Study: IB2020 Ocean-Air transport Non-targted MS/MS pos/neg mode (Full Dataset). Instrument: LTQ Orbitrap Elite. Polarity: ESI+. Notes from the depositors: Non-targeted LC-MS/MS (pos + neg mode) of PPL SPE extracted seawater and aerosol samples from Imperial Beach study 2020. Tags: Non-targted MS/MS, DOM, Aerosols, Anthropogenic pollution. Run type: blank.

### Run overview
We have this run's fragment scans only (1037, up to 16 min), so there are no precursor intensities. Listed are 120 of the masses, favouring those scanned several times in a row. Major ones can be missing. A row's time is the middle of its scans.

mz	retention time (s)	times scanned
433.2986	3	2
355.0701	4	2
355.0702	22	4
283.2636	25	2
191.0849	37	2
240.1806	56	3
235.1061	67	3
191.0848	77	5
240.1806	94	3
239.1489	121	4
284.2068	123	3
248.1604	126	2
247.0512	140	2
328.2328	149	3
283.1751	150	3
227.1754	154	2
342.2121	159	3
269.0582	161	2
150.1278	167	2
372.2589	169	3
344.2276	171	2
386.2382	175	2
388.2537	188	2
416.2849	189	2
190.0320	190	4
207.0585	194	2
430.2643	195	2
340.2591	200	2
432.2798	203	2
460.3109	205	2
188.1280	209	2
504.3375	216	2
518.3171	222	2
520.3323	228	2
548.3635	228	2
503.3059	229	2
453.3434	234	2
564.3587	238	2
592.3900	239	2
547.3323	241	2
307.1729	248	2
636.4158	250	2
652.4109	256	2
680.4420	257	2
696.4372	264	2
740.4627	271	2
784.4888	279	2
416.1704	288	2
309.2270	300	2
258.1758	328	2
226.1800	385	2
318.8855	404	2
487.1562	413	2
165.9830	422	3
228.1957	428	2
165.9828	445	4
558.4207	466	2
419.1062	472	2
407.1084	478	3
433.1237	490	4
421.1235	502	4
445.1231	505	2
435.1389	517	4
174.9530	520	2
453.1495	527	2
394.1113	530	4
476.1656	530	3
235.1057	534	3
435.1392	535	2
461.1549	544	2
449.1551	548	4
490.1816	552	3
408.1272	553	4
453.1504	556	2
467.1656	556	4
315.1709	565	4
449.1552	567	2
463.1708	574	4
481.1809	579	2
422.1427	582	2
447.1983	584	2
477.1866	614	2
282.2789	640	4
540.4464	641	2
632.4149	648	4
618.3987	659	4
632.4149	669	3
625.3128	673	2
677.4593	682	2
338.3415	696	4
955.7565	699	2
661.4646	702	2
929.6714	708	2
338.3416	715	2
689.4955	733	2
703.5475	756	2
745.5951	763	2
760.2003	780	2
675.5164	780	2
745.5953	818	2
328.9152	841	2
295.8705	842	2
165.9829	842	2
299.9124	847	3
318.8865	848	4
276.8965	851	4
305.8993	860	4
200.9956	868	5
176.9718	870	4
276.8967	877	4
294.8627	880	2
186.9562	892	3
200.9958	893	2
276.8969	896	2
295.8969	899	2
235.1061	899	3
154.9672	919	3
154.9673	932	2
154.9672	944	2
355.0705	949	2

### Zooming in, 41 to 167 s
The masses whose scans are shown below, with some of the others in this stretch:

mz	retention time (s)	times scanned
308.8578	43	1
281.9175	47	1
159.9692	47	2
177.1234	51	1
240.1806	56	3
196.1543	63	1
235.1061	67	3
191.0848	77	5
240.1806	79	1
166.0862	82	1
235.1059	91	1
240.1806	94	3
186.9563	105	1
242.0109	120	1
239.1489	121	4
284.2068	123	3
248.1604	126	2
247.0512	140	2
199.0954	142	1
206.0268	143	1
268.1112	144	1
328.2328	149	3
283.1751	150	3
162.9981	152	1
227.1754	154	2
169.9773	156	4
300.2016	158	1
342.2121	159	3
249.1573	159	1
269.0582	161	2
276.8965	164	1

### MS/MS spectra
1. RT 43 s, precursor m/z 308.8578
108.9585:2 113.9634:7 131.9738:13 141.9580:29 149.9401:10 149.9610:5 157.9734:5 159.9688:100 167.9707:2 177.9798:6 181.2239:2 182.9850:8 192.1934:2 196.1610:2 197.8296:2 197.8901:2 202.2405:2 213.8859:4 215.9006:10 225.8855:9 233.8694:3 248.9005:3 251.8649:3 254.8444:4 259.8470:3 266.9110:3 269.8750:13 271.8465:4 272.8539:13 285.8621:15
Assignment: Reads as inorganic or metal-containing ion. Estimated probability 0.65.

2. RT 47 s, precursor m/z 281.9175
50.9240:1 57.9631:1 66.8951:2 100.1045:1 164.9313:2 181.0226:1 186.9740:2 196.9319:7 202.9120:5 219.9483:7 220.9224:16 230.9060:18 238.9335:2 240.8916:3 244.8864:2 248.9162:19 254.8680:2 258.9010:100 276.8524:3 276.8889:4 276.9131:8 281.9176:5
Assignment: Reads as inorganic or metal-containing ion. Estimated probability 0.80.

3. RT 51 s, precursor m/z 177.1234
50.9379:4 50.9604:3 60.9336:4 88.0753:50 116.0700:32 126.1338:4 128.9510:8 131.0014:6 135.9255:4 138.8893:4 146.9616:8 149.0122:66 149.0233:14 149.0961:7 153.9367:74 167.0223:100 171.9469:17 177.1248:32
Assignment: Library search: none. Formula: undetermined.

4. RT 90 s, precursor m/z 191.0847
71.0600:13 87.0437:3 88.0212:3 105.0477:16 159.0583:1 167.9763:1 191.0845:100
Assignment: Likely formula C7H14N2O2S ([M+H]+, ion C7H15N2O2S+). Estimated probability 0.78.
Peaks: 71.0600 C3H7N2+; 87.0437 C4H7O2+; 88.0212 C3H6NS+; 105.0477 C3H9N2S+ (C4H6O2 lost); 159.0583 C6H11N2OS+ (CH4O lost); 191.0845 precursor

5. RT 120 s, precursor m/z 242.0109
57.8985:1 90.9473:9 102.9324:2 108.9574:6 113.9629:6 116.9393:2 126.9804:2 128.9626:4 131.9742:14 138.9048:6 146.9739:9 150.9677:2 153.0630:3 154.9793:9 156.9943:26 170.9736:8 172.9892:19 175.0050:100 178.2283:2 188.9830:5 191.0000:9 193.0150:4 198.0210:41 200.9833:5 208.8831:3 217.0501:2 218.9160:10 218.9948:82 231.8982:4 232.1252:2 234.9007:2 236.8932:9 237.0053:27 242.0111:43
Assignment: Likely iron adduct ion: FeC8H12NO4+. Estimated probability 0.91.

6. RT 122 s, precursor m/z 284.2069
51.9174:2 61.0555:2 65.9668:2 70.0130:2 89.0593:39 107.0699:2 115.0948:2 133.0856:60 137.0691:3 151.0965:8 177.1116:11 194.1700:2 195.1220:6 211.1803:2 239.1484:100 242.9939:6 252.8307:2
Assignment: Likely formula C12H26O6 ([M+NH4]+, ion C12H30NO6+). Estimated probability 0.91. Class: Organooxygen compounds.
Possible structures for C12H26O6 [M+NH4]+ (probability): 3,6,9,12,15-Pentaoxaheptadecan-1-ol, CCOCCOCCOCCOCCOCCO: 52%; none of these: 48%
Peaks: 89.0593 C4H9O2+; 133.0856 C6H13O3+; 151.0965 C6H15O4+; 195.1220 C8H19O5+ (C4H11NO lost); 239.1484 C10H23O6+ (C2H7N lost)

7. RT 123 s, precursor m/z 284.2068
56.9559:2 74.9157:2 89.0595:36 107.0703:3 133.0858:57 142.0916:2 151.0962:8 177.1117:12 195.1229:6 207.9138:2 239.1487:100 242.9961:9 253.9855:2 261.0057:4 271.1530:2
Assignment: Likely formula C12H26O6 ([M+NH4]+, ion C12H30NO6+). Estimated probability 0.91.
Possible structures for C12H26O6 [M+NH4]+ (probability): 3,6,9,12,15-Pentaoxaheptadecan-1-ol, CCOCCOCCOCCOCCOCCO: 51%; none of these: 49%
Peaks: 89.0595 C4H9O2+; 133.0858 C6H13O3+; 151.0962 C6H15O4+; 195.1229 C8H19O5+ (C4H11NO lost); 239.1487 C10H23O6+ (C2H7N lost)

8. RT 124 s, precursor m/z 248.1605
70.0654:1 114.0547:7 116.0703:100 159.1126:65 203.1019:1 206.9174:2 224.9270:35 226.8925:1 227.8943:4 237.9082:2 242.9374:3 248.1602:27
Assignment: Ion formula C10H22N3O4+; adduct and structure open. Estimated probability 0.92.
Peaks: 114.0547 C5H8NO2+; 116.0703 C5H10NO2+; 159.1126 C7H15N2O2+ (C3H7NO2 lost); 248.1602 precursor

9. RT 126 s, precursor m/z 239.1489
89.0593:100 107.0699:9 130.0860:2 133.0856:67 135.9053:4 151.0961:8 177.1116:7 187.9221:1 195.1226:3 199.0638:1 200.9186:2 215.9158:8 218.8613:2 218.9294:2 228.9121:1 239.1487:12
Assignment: Ion formula C10H23O6+; adduct and structure open. Possibly formed in the source. Estimated probability 1.00.
Peaks: 89.0593 C4H9O2+; 107.0699 C4H11O3+; 133.0856 C6H13O3+; 151.0961 C6H15O4+ (C4H8O2 lost); 177.1116 C8H17O4+ (C2H6O2 lost); 239.1487 precursor

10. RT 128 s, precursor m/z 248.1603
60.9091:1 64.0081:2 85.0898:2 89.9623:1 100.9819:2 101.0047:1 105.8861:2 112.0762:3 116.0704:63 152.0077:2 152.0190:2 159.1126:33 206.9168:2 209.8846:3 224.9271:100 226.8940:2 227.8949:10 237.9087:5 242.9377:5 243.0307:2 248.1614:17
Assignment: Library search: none. Formula: undetermined.

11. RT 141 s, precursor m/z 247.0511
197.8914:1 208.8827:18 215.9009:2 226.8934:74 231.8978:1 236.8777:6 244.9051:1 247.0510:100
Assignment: Reads as inorganic or metal-containing ion. Estimated probability 0.80.

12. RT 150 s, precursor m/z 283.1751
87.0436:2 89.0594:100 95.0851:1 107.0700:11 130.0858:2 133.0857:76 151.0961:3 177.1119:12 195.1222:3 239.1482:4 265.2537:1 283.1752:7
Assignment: Level 2: Hexaethylene glycol | C12H26O7 | [M+H]+ | OCCOCCOCCOCCOCCOCCO.
Peaks: 87.0436 C4H7O2+; 89.0594 C4H9O2+ (piece *CCOCCO); 133.0857 C6H13O3+ (piece *CCOCCOCCO); 151.0961 C6H15O4+ (piece *OCCOCCOCCO); 177.1119 C8H17O4+ (piece *CCOCCOCCOCCO); 195.1222 C8H19O5+ (piece *OCCOCCOCCOCCO); 239.1482 C10H23O6+ (C2H4O lost); 283.1752 precursor

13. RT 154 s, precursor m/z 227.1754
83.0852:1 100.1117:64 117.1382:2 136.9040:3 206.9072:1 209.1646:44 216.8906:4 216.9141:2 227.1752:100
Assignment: Ion formula C12H23N2O2+; adduct and structure open. Estimated probability 1.00.
Peaks: 100.1117 C6H14N+; 209.1646 C12H21N2O+ (H2O lost); 227.1752 precursor

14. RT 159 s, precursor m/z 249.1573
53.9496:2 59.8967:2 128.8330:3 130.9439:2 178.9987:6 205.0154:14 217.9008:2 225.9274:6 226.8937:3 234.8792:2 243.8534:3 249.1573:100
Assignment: Ion formula C12H22N2NaO2+; adduct and structure open. This ion alone may not settle the call.

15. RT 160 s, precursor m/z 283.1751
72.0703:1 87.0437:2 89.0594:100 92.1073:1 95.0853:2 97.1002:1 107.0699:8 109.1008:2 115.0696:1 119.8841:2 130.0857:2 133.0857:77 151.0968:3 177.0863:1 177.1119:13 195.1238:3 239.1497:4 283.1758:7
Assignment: [M+H]+, C12H26O7, OCCOCCOCCOCCOCCOCCO, Hexaethylene glycol [level 2].
Peaks: 87.0437 C4H7O2+; 89.0594 C4H9O2+ (piece *CCOCCO); 133.0857 C6H13O3+ (piece *CCOCCOCCO); 151.0968 C6H15O4+ (piece *OCCOCCOCCO); 177.1119 C8H17O4+ (piece *CCOCCOCCOCCO); 283.1758 precursor

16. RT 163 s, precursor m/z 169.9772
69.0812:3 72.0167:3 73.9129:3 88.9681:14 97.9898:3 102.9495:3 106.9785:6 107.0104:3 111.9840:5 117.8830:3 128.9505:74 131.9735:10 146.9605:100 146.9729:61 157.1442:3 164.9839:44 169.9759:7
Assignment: Reads as inorganic or metal-containing ion. Estimated probability 0.80.

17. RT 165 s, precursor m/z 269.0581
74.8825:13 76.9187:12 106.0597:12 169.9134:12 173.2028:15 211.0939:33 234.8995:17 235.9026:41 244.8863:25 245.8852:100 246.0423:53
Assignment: Reads as inorganic or metal-containing ion. Estimated probability 0.65.

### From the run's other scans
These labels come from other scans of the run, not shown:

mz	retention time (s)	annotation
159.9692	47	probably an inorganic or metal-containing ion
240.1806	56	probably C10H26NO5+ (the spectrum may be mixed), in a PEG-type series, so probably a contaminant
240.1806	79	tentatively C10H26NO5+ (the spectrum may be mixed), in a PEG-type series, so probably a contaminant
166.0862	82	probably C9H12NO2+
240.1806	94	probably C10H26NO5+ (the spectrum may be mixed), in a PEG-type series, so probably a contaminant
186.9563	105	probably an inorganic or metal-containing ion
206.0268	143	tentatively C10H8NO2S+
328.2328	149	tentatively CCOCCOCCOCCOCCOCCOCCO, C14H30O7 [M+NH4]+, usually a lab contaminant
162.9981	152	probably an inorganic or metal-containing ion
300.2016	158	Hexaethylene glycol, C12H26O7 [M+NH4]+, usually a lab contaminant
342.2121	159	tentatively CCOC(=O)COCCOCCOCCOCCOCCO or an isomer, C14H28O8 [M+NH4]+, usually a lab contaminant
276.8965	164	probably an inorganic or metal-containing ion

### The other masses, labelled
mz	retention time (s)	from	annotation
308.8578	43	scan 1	probably an inorganic or metal-containing ion
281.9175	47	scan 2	probably an inorganic or metal-containing ion
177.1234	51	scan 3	not assigned
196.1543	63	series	likely an ethoxylated polymer, in a series 44.026 Da apart in neutral mass
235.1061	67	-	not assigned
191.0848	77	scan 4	probably C7H14N2O2S [M+H]+
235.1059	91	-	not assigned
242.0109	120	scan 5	probably an iron adduct ion
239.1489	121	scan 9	C10H23O6+, in a PEG-type series, so probably a contaminant
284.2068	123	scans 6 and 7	probably C12H26O6 [M+NH4]+, in a PEG-type series, so probably a contaminant
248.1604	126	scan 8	C10H22N3O4+
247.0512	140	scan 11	probably an inorganic or metal-containing ion
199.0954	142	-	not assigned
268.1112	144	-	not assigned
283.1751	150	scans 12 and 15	putatively Hexaethylene glycol, C12H26O7 [M+H]+, usually a lab contaminant
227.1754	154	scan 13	C12H23N2O2+
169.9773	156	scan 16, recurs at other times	probably an inorganic or metal-containing ion (perhaps background, or a peak's tail)
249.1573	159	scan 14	probably C12H22N2NaO2+
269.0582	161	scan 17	probably an inorganic or metal-containing ion